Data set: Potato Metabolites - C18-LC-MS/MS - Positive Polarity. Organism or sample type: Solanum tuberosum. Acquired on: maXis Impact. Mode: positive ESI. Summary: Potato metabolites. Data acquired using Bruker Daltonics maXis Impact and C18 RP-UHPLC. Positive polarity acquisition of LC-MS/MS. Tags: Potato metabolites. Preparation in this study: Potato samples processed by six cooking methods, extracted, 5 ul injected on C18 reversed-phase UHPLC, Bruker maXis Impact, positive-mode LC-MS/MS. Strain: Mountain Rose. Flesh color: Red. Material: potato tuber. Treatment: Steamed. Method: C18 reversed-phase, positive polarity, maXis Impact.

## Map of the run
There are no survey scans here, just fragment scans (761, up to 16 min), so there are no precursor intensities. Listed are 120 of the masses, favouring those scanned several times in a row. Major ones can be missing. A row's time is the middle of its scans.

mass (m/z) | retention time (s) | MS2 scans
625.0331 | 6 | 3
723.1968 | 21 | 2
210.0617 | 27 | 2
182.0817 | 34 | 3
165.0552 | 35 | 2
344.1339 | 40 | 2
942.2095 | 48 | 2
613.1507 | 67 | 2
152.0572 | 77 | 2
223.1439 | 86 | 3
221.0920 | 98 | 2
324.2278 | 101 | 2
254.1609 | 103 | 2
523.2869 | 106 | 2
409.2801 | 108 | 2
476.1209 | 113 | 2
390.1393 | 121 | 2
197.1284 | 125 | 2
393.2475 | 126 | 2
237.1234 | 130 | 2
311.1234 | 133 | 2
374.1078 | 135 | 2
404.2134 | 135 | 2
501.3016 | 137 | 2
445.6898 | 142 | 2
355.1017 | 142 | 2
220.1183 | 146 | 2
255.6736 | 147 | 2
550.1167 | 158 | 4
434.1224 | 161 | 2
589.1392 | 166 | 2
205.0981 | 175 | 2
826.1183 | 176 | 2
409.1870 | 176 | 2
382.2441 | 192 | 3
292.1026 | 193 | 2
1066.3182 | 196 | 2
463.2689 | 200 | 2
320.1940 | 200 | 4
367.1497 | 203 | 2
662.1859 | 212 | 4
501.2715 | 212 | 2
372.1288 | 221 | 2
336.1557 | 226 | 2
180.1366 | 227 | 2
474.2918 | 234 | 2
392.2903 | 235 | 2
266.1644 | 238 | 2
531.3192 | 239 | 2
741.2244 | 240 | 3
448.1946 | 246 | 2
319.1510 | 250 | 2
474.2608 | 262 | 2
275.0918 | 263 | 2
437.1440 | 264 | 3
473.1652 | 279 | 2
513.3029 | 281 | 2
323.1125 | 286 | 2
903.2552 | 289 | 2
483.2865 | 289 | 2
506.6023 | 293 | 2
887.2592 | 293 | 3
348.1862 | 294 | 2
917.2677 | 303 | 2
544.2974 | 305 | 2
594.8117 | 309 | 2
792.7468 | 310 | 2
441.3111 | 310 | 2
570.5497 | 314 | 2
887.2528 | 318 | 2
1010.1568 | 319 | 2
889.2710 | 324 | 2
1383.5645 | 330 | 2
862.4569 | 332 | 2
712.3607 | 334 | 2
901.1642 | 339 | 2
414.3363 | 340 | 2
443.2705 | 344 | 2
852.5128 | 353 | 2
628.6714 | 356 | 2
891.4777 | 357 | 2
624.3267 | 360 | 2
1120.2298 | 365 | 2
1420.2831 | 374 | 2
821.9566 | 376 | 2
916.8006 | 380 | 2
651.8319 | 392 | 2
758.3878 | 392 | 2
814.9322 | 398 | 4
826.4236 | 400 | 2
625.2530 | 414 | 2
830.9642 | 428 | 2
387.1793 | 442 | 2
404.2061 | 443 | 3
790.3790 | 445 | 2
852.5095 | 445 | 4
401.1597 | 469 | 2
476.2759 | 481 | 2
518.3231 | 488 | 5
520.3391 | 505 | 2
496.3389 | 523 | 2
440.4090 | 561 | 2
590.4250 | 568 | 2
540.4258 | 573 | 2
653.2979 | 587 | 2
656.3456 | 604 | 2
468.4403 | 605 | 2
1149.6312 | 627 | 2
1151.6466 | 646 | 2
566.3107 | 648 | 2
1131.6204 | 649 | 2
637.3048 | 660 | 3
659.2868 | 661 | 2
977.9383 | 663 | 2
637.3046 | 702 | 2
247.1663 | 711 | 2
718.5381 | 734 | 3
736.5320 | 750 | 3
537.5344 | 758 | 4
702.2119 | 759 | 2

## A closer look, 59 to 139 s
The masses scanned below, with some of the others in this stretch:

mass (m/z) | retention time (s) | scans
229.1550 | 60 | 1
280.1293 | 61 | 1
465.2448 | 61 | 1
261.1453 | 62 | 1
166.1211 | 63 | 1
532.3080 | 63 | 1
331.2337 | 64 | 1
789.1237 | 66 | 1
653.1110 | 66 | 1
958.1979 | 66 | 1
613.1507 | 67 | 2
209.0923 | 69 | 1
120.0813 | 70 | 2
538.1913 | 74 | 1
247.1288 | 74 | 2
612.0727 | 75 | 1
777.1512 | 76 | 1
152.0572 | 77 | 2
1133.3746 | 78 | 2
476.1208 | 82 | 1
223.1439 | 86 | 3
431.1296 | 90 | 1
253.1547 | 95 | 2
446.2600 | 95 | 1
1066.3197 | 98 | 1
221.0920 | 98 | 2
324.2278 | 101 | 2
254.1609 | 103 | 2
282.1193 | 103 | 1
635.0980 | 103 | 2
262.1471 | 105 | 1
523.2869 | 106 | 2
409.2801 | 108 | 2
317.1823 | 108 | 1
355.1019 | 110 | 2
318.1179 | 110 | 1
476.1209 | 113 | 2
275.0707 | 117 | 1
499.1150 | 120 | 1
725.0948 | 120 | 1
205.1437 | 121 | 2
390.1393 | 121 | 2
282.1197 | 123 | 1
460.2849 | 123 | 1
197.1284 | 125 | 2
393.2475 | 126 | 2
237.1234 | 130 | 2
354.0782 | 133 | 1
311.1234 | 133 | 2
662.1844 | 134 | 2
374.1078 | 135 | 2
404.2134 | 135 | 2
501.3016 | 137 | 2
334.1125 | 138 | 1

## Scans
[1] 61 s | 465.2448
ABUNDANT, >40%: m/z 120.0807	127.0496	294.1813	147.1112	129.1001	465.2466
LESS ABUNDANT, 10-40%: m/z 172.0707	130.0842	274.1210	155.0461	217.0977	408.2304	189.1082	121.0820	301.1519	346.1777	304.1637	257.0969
Likely formula C21H32N6O6 ([M+H]+, ion C21H33N6O6+).
Peak assignments:
  120.0807: C8H10N+
  127.0496: C5H7N2O2+
  155.0461: C6H7N2O3+
  217.0977: C12H13N2O2+
  294.1813: C15H24N3O3+
  301.1519: C12H21N4O5+
  346.1777: C18H24N3O4+
  465.2466: precursor
Structure candidates for C21H32N6O6 [M+H]+, most likely first:
  NCCCCC(NC(=O)C(Cc1ccccc1)NC(=O)C(CC(N)=O)NC(=O)CN)C(=O)O (in silico): 0.21
  none of these: 0.79

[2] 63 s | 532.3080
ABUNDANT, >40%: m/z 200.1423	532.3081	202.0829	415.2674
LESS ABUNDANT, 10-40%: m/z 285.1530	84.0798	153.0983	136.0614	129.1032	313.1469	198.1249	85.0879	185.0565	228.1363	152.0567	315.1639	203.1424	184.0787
Likely formula C22H41N7O8 ([M+H]+, ion C22H42N7O8+). Likely class: Carboxylic acids and derivatives.
Peak assignments:
  84.0798: C5H10N+
  152.0567: C5H6N5O+
  200.1423: C14H18N+
  203.1424: C14H19O+
  313.1469: C8H21N6O7+
  415.2674: C18H35N6O5+
  532.3081: precursor

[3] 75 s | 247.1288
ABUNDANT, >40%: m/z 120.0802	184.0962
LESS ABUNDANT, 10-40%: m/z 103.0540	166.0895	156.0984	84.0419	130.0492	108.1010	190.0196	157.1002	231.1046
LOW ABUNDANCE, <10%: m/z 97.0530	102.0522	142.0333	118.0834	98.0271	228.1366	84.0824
Tentative composition C10H19N2O5+. This scan alone may not settle the call.
Peak assignments:
  103.0540: C8H7+
  120.0802: C8H10N+
  130.0492: C5H8NO3+
  184.0962: C9H14NO3+
Structure candidates for C10H18N2O5 [M+H]+, most likely first:
  2-amino-5-[[(1S)-1-carboxybutyl]amino]-5-oxopentanoic acid, CCCC(NC(=O)CCC(N)C(=O)O)C(=O)O: 0.10
  gamma-glutamylvaline, CC(C)C(NC(=O)CCC(N)C(=O)O)C(=O)O: 0.08
  2,6-diamino-7-methyl-5-oxononanedioic acid, CC(CC(=O)O)C(N)C(=O)CCC(N)C(=O)O: 0.03
  none of these: 0.79

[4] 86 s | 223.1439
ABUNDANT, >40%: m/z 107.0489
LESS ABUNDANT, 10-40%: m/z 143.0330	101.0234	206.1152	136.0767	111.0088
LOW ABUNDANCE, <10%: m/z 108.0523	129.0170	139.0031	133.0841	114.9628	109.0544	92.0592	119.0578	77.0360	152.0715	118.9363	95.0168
Composition C12H19N2O2+; not identified further. This scan alone may not settle the call.
Peak assignments:
  107.0489: C7H7O+
  136.0767: C8H10NO+
  152.0715: C8H10NO2+

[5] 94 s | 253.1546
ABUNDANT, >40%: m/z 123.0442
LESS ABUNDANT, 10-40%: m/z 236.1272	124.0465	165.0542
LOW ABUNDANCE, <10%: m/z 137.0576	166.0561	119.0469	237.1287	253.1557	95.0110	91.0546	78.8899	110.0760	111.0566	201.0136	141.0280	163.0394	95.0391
Likely formula C13H20N2O3 ([M+H]+, ion C13H21N2O3+). This scan alone may not settle the call.
Peak assignments:
  123.0442: C7H7O2+
  165.0542: C9H9O3+
  236.1272: C13H18NO3+
  253.1557: precursor

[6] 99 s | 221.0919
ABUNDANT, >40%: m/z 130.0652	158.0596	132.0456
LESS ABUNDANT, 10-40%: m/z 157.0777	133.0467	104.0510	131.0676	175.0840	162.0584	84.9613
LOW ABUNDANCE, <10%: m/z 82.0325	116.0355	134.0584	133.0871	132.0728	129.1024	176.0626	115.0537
Likely formula C11H12N2O3 ([M+H]+, ion C11H13N2O3+). This scan alone may not settle the call.
Peak assignments:
  115.0537: C9H7+
  116.0355: C4H6NO3+
  130.0652: C9H8N+
  132.0456: C8H6NO+
  158.0596: C10H8NO+

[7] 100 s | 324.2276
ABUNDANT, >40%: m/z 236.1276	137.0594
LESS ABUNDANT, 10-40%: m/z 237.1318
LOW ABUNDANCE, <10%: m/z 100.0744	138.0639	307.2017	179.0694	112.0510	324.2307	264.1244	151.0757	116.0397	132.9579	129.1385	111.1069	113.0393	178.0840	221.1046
Likely formula C17H29N3O3 ([M+H]+, ion C17H30N3O3+).
Peak assignments:
  112.0510: C4H6N3O+
  137.0594: C8H9O2+
  151.0757: C9H11O2+
  179.0694: C10H11O3+
  236.1276: C13H18NO3+
  307.2017: C17H27N2O3+
  324.2307: precursor
Structure candidates for C17H29N3O3 [M+H]+, most likely first:
  COc1cc(CCC(=O)NCCCNCCCCN)ccc1O (in silico): 0.07
  COc1ccc(CCC(=O)NCCCNCCCCN)cc1O (in silico): 0.04
  COc1cc(CCC(=O)NCCCCNCCCN)ccc1O (in silico): 0.03
  none of these: 0.86

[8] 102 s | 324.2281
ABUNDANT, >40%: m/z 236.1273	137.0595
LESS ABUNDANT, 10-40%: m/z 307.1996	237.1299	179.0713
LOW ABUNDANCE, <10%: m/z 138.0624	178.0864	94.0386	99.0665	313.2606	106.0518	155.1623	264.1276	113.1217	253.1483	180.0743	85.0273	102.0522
Likely formula C17H29N3O3 ([M+H]+, ion C17H30N3O3+).
Peak assignments:
  137.0595: C8H9O2+
  178.0864: C10H12NO2+
  179.0713: C10H11O3+
  236.1273: C13H18NO3+
  307.1996: C17H27N2O3+

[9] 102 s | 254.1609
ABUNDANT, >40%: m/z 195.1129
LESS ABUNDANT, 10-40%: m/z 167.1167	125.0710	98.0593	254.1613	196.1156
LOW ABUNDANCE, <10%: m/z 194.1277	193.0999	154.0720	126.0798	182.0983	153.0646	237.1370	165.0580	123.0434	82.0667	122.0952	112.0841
Tentatively Verpacamide A, NC(N)=NCCCC1NC(=O)C2CCCN2C1=O or a related isomer (C11H19N5O2, [M+H]+).
Peak assignments:
  98.0593: C5H8NO+
  125.0710: C6H9N2O+
  194.1277: C10H16N3O+
  195.1129: C10H15N2O2+
  254.1613: precursor

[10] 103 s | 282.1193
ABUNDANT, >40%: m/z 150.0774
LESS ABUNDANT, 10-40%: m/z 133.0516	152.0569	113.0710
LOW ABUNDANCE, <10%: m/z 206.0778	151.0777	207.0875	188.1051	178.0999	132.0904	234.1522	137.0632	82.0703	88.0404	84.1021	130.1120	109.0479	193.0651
Composition C11H16N5O4+; not identified further. Likely class: Purine nucleosides.
Peak assignments:
  88.0404: C3H6NO2+
  113.0710: C5H9N2O+
  133.0516: C6H5N4+
  150.0774: C6H8N5+
  152.0569: C5H6N5O+
  207.0875: C9H11N4O2+

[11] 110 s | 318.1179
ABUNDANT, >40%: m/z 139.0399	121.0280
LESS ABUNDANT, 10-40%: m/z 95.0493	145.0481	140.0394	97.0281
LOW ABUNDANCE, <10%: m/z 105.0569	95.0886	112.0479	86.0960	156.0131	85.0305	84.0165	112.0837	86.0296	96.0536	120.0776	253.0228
Tentative composition C13H20NO8+.
Peak assignments:
  95.0493: C6H7O+
  97.0281: C5H5O2+
  121.0280: C7H5O2+
  139.0399: C7H7O3+
  156.0131: C2H6NO7+
Structure candidates for C13H16O8 [M+NH4]+, most likely first:
  Benzoic acid + 1O, O-Hex, O=C(O)c1ccc(OC2OC(CO)C(O)C(O)C2O)cc1: 0.07
  1-(4-Hydroxybenzoyl)glucose, O=C(OC1OC(CO)C(O)C(O)C1O)c1ccc(O)cc1: 0.05
  glucosyl salicylate, O=C(OC1OC(CO)C(O)C(O)C1O)c1ccccc1O: 0.04
  none of these: 0.84

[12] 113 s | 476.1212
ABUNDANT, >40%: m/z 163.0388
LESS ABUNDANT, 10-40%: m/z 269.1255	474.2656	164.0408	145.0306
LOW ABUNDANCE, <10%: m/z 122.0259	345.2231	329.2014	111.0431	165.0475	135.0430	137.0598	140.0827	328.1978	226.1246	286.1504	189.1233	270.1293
Tentative composition C19H26NO11S+.
Peak assignments:
  111.0431: C6H7O2+
  122.0259: C3H8NO2S+
  135.0430: C8H7O2+
  137.0598: C8H9O2+
  145.0306: C6H9O2S+
  163.0388: C9H7O3+
  226.1246: C12H20NOS+

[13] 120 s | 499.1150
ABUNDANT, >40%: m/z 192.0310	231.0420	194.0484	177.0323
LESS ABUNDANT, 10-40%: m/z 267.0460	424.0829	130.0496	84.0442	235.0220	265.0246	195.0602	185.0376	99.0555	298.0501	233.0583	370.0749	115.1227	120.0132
Neutral losses: C2H5NO2 to 424.0829. Low-mass fragments fit 130.0496 C5H8NO3+, 115.1227 C6H15N2+, 99.0555 C4H7N2O+, 84.0442 C4H6NO+. Often a marker: 84.0442 (glutamate or glutamine fragment); isomers are possible. Formula: undetermined. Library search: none.

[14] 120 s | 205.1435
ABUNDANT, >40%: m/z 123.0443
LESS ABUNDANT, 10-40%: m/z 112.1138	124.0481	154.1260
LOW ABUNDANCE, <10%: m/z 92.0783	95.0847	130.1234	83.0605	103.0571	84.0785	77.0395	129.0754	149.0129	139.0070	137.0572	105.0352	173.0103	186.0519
Low-mass fragments fit 130.1234 C7H16NO+, 83.0605 C4H7N2+. Formula: undetermined. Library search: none.

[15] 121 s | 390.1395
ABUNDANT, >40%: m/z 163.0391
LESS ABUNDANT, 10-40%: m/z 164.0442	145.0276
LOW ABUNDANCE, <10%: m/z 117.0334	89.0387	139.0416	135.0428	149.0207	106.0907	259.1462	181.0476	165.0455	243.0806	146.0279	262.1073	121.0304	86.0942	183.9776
Likely formula C16H20O10 ([M+NH4]+, ion C16H24NO10+).
Peak assignments:
  89.0387: C7H5+
  117.0334: C8H5O+
  145.0276: C9H5O2+
  163.0391: C9H7O3+

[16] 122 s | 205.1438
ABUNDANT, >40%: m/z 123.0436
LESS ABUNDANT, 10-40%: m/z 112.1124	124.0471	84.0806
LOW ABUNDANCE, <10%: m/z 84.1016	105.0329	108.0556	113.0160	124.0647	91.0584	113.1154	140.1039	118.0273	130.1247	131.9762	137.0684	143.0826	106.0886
Low-mass fragments fit 112.1124 C7H14N+, 84.0806 C5H10N+. Formula: undetermined. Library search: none.

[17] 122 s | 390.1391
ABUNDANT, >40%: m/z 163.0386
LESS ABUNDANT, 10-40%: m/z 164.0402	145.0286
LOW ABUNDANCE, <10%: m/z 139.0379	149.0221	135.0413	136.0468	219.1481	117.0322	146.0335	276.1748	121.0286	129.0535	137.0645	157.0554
Tentative composition C16H24NO10+. This spectrum alone may not be enough to confirm it.
Peak assignments:
  139.0379: C7H7O3+
  145.0286: C9H5O2+
  163.0386: C9H7O3+

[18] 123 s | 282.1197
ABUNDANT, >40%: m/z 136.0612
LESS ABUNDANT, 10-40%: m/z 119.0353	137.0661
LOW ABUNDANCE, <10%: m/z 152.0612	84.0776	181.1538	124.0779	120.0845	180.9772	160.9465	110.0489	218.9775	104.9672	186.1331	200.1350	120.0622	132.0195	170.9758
Likely formula C11H15N5O4 ([M+H]+, ion C11H16N5O4+).
Peak assignments:
  119.0353: C5H3N4+
  136.0612: C5H6N5+
Structure candidates for C11H15N5O4 [M+H]+, most likely first:
  CC1(O)C(CO)OC(n2cnc3c(N)ncnc32)C1O: 0.06
  3'-O-Methyladenosine, COC1C(CO)OC(n2cnc3c(N)ncnc32)C1O: 0.05
  CC1(CO)OC(n2cnc3c(N)ncnc32)C(O)C1O: 0.05
  6-(6-aminopurin-9-yl)-2-(hydroxymethyl)oxane-3,4-diol, Nc1ncnc2c1ncn2C1CC(O)C(O)C(CO)O1: 0.03
  none of these: 0.81

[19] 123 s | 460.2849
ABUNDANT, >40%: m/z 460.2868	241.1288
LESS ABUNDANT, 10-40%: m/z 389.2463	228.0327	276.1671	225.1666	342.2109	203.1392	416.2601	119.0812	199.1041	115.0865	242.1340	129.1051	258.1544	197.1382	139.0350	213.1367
Low-mass fragments fit 119.0812 C4H11N2O2+, 115.0865 C5H11N2O+. Formula: undetermined. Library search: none.

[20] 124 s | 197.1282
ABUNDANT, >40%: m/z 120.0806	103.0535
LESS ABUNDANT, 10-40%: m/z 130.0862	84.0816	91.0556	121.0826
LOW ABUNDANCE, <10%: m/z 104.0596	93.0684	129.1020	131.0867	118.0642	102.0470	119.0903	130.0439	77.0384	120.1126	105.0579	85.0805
Tentatively Methyl l-phenylalaninate, COC(=O)C(N)Cc1ccccc1 or a related isomer (C10H13NO2, [M+NH4]+).
Peak assignments:
  77.0384: C6H5+
  84.0816: C5H10N+
  103.0535: C8H7+
  118.0642: C8H8N+
  120.0806: C8H10N+
  130.0862: C6H12NO2+
Structure candidates for C10H13NO2 [M+NH4]+, most likely first:
  Methyl l-phenylalaninate, COC(=O)C(N)Cc1ccccc1: 0.41
  N-(2-hydroxy-2-phenylethyl)acetamide, CC(=O)NCC(O)c1ccccc1: 0.04
  none of these: 0.55

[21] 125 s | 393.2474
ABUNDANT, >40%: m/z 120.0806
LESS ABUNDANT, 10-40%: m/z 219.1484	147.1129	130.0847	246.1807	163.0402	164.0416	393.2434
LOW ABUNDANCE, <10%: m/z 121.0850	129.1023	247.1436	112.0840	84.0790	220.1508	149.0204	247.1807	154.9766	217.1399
Tentatively phenylalanylvalyllysine, CC(C)C(NC(=O)C(N)Cc1ccccc1)C(=O)NC(CCCCN)C(=O)O or a related isomer (C20H32N4O4, [M+H]+). Likely class: Polypeptides.
Peak assignments:
  120.0806: C8H10N+
  147.1129: C6H15N2O2+
  163.0402: C9H7O3+
  219.1484: C13H19N2O+
  246.1807: C11H24N3O3+
  247.1436: C14H19N2O2+
  247.1807: C15H23N2O+
Structure candidates for C20H32N4O4 [M+H]+, most likely first:
  phenylalanylvalyllysine, CC(C)C(NC(=O)C(N)Cc1ccccc1)C(=O)NC(CCCCN)C(=O)O: 0.46
  none of these: 0.54

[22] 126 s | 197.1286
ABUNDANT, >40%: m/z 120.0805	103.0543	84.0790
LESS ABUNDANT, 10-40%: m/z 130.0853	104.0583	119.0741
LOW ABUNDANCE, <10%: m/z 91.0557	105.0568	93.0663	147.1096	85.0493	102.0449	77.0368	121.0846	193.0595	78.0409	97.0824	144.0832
Tentatively Methyl l-phenylalaninate, COC(=O)C(N)Cc1ccccc1 or a related isomer (C10H13NO2, [M+NH4]+).
Peak assignments:
  93.0663: C2H9N2O2+
  103.0543: C8H7+
  119.0741: C8H9N+•
  120.0805: C8H10N+
  130.0853: C6H12NO2+
Structure candidates for C10H13NO2 [M+NH4]+, most likely first:
  Methyl l-phenylalaninate, COC(=O)C(N)Cc1ccccc1: 0.41
  N-(2-hydroxy-2-phenylethyl)acetamide, CC(=O)NCC(O)c1ccccc1: 0.04
  none of these: 0.55

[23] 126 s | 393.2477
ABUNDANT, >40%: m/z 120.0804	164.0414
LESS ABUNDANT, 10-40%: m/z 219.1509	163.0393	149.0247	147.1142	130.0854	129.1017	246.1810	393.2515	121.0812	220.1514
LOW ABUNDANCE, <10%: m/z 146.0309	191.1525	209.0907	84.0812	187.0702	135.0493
Tentatively phenylalanylvalyllysine, CC(C)C(NC(=O)C(N)Cc1ccccc1)C(=O)NC(CCCCN)C(=O)O or a related isomer (C20H32N4O4, [M+H]+).
Peak assignments:
  84.0812: C5H10N+
  120.0804: C8H10N+
  130.0854: C6H12NO2+
  163.0393: C9H7O3+
  187.0702: C7H11N2O4+
  209.0907: C10H13N2O3+
  219.1509: C13H19N2O+
  246.1810: C11H24N3O3+
  393.2515: precursor
Structure candidates for C20H32N4O4 [M+H]+, most likely first:
  phenylalanylvalyllysine, CC(C)C(NC(=O)C(N)Cc1ccccc1)C(=O)NC(CCCCN)C(=O)O: 0.45
  none of these: 0.55

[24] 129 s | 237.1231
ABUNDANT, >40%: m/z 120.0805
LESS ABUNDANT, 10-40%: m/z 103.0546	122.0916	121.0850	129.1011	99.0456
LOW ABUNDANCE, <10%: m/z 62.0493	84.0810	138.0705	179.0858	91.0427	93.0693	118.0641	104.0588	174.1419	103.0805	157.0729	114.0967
Likely formula C12H16N2O3 ([M+H]+, ion C12H17N2O3+).
Peak assignments:
  84.0810: C5H10N+
  93.0693: C7H9+
  103.0546: C8H7+
  118.0641: C8H8N+
  120.0805: C8H10N+

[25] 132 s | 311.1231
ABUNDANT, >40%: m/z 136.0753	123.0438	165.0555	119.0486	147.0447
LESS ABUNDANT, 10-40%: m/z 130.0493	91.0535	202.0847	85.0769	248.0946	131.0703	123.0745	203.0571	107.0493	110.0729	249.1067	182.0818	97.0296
[M+H]+ of C14H18N2O6, probably Glutamyltyrosine, NC(CCC(=O)NC(Cc1ccc(O)cc1)C(=O)O)C(=O)O.
Peak assignments:
  85.0769: C4H9N2+
  91.0535: C7H7+ benzyl/tropylium
  97.0296: C5H5O2+
  107.0493: C7H7O+ hydroxybenzyl
  119.0486: C8H7O+
  123.0438: C7H7O2+
  130.0493: C5H8NO3+ from *C(=O)CCC(N)C(=O)O
  131.0703: C6H11O3+
  136.0753: C8H10NO+ tyrosine immonium
  147.0447: C9H7O2+
  165.0555: C9H9O3+ from *C(Cc1ccc(O)cc1)C(=O)O
  182.0818: C9H12NO3+ from *NC(Cc1ccc(O)cc1)C(=O)O
  203.0571: C11H9NO3+•
Structure candidates for C14H18N2O6 [M+H]+, most likely first:
  Glutamyltyrosine, NC(CCC(=O)NC(Cc1ccc(O)cc1)C(=O)O)C(=O)O: 0.78
  none of these: 0.22

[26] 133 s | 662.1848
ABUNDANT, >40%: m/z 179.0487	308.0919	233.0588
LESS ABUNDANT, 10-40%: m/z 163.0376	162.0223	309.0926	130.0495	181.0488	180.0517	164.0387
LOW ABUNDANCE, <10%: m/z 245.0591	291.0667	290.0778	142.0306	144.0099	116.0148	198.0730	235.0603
Likely formula C26H35N3O15S ([M+H]+, ion C26H36N3O15S+).
Peak assignments:
  130.0495: C5H8NO3+
  162.0223: C5H8NO3S+
  163.0376: C7H5N3O2+•
  181.0488: C9H9O4+
  198.0730: C4H12N3O6+
  290.0778: C13H12N3O5+

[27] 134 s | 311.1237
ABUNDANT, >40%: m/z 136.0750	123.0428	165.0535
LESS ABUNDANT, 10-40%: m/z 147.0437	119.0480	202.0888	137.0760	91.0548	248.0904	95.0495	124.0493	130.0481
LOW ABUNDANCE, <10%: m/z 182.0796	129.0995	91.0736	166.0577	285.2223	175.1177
[M+H]+ of C14H18N2O6, probably Glutamyltyrosine, NC(CCC(=O)NC(Cc1ccc(O)cc1)C(=O)O)C(=O)O.
Peak assignments:
  91.0548: C7H7+ benzyl/tropylium
  95.0495: C6H7O+ from *c1ccc(O)cc1
  119.0480: C8H7O+
  136.0750: C8H10NO+ tyrosine immonium
  147.0437: C9H7O2+
  165.0535: C9H9O3+ from *C(Cc1ccc(O)cc1)C(=O)O
  248.0904: C13H14NO4+
Structure candidates for C14H18N2O6 [M+H]+, most likely first:
  Glutamyltyrosine, NC(CCC(=O)NC(Cc1ccc(O)cc1)C(=O)O)C(=O)O: 0.80
  none of these: 0.20

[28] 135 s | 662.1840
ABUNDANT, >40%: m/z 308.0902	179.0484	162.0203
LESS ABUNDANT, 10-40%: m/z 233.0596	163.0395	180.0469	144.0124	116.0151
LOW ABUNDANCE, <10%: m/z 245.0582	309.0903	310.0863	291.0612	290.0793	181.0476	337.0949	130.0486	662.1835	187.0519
Likely formula C26H35N3O15S ([M+H]+, ion C26H36N3O15S+). Likely class: Carboxylic acids and derivatives.
Peak assignments:
  144.0124: C5H6NO2S+
  163.0395: C9H7O3+
  180.0469: C9H10NOS+
  291.0612: C13H11N2O6+
  662.1835: precursor

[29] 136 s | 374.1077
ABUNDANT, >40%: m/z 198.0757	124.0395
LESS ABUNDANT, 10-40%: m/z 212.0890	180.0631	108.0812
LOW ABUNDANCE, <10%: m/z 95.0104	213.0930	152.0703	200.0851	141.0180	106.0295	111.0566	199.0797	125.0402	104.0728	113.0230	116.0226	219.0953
Likely formula C15H19NO10 ([M+H]+, ion C15H20NO10+). This scan alone may not settle the call.
Peak assignments:
  106.0295: C6H4NO+
  108.0812: C7H10N+
  113.0230: C5H5O3+
  124.0395: C6H6NO2+
  141.0180: C6H5O4+
  152.0703: C8H10NO2+
  198.0757: C9H12NO4+
Structure candidates for C15H19NO10 [M+H]+, most likely first:
  O=C(OCC(O)COC1OC(C(=O)O)C(O)C(O)C1O)c1cccnc1 (in silico): 0.13
  O=C(OCC(CO)OC1OC(C(=O)O)C(O)C(O)C1O)c1cccnc1 (in silico): 0.06
  none of these: 0.81

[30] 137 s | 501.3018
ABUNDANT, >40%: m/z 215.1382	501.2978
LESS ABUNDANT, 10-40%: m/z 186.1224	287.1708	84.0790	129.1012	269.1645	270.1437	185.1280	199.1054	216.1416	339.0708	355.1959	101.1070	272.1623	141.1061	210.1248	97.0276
Low-mass fragments fit 101.1070 C5H13N2+. Formula: undetermined. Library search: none.

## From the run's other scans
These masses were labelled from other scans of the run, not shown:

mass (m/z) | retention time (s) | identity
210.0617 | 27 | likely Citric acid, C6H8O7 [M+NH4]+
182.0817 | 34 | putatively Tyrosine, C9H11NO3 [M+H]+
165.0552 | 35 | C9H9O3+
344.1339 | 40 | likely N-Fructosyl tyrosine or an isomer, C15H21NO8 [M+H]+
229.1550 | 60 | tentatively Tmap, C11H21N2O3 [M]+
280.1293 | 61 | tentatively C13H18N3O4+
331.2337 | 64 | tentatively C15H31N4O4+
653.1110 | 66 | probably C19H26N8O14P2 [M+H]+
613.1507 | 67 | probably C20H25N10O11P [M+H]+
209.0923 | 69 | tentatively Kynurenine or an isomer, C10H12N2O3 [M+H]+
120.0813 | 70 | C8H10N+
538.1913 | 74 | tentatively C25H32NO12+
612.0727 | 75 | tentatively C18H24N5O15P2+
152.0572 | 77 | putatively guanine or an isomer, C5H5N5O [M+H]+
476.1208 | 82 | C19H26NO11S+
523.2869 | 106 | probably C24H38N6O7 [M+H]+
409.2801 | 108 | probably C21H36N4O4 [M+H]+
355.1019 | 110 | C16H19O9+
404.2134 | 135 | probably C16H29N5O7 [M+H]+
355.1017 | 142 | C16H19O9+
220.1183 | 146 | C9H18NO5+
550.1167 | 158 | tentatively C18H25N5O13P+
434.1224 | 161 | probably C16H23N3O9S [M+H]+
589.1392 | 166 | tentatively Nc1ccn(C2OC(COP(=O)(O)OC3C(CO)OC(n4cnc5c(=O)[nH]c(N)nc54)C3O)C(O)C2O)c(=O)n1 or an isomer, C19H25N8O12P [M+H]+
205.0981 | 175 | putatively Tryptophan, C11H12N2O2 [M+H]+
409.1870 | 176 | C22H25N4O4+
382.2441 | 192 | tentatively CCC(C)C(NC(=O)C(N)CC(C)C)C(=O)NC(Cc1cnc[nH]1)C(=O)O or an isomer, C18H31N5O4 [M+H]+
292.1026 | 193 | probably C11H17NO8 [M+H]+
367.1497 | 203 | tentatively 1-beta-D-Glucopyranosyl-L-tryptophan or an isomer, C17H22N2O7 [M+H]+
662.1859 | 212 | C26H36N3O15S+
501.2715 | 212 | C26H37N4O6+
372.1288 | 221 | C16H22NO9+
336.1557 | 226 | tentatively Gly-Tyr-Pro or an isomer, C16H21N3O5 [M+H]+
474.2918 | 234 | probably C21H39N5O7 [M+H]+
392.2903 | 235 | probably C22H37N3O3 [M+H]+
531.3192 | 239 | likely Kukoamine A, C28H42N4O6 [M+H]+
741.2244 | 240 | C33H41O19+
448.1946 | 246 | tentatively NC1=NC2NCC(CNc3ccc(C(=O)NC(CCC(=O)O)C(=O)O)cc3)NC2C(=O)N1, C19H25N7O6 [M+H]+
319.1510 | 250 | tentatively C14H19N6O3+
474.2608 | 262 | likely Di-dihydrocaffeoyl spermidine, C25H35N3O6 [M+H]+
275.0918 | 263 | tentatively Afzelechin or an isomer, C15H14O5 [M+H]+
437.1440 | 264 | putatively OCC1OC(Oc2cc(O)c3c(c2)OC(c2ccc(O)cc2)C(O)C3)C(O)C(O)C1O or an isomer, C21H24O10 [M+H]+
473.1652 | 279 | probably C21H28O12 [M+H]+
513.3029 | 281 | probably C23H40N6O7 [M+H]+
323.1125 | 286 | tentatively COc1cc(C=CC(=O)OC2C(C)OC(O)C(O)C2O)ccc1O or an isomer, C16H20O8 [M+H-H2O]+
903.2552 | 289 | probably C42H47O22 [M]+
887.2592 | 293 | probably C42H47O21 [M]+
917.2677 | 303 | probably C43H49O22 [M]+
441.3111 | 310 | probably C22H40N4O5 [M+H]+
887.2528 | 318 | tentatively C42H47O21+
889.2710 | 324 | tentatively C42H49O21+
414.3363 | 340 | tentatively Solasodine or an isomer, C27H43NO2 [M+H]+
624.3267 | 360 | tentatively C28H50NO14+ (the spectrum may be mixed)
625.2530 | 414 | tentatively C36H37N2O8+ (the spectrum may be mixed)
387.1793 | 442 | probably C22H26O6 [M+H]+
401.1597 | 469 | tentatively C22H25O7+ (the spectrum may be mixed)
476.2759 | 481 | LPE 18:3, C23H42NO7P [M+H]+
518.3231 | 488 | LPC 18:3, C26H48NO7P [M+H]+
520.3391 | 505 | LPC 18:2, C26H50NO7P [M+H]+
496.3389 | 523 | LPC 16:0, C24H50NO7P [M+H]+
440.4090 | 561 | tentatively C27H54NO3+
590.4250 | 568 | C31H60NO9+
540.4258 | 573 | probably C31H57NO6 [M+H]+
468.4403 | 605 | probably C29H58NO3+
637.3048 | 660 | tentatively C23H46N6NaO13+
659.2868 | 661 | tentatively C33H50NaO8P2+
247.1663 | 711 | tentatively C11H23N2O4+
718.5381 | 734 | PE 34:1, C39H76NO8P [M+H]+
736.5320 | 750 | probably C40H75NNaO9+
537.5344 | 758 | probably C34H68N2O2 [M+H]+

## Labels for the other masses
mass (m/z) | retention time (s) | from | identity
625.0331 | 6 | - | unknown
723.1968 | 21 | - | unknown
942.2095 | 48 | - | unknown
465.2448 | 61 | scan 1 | probably C21H32N6O6 [M+H]+
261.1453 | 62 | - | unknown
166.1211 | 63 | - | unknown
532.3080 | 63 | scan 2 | probably C22H41N7O8 [M+H]+
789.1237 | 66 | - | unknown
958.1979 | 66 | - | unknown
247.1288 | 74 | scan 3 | tentatively C10H19N2O5+
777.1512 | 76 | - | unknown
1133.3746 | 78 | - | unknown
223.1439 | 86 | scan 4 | probably C12H19N2O2+
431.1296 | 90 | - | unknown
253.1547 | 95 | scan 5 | probably C13H20N2O3 [M+H]+
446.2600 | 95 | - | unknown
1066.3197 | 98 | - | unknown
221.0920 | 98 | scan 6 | probably C11H12N2O3 [M+H]+
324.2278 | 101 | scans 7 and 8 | probably C17H29N3O3 [M+H]+
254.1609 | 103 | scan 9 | tentatively Verpacamide A or an isomer, C11H19N5O2 [M+H]+
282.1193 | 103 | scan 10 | C11H16N5O4+
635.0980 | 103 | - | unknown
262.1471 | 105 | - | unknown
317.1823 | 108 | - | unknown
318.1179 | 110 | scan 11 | tentatively C13H20NO8+
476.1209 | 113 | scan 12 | tentatively C19H26NO11S+
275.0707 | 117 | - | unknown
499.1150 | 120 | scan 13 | unknown
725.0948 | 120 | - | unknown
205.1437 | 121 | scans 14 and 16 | unknown
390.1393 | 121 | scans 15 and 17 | probably C16H20O10 [M+NH4]+
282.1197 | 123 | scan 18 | probably C11H15N5O4 [M+H]+
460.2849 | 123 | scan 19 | unknown
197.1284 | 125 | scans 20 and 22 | tentatively Methyl l-phenylalaninate or an isomer, C10H13NO2 [M+NH4]+
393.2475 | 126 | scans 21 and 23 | tentatively phenylalanylvalyllysine or an isomer, C20H32N4O4 [M+H]+
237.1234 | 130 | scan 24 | probably C12H16N2O3 [M+H]+
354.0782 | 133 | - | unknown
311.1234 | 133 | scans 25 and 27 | likely Glutamyltyrosine, C14H18N2O6 [M+H]+
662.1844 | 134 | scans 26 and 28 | probably C26H35N3O15S [M+H]+
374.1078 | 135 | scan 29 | probably C15H19NO10 [M+H]+
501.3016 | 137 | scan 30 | unknown
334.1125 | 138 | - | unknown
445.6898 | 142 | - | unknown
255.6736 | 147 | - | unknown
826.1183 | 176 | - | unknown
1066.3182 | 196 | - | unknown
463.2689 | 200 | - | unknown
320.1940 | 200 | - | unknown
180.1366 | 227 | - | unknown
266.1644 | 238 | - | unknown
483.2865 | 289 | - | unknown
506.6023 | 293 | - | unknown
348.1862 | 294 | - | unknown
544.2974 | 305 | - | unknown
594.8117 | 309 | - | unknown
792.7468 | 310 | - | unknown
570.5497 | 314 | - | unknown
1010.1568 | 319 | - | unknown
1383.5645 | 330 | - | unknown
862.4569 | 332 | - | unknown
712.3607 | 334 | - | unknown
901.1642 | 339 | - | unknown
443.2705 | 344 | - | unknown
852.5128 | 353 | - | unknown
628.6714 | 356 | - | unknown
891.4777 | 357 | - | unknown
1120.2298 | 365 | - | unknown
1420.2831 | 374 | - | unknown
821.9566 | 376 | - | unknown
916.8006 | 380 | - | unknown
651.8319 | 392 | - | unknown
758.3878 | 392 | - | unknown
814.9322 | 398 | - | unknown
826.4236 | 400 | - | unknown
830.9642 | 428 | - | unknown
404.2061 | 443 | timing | probably [M+NH4]+ of the molecule that gives 387.1793 (C22H26O6)
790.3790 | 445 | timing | probably [2M+NH4]+ of the molecule that gives 387.1793 (C22H26O6)
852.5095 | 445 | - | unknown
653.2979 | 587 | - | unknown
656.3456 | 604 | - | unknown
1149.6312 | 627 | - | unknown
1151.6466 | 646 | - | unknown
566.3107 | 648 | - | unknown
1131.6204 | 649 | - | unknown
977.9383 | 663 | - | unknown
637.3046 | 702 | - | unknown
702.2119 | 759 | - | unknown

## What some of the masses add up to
- At 442 s, 3 masses probably come from one molecule, C22H26O6: 387.1793 [M+H]+, 404.2061 [M+NH4]+ and 790.3790 [2M+NH4]+.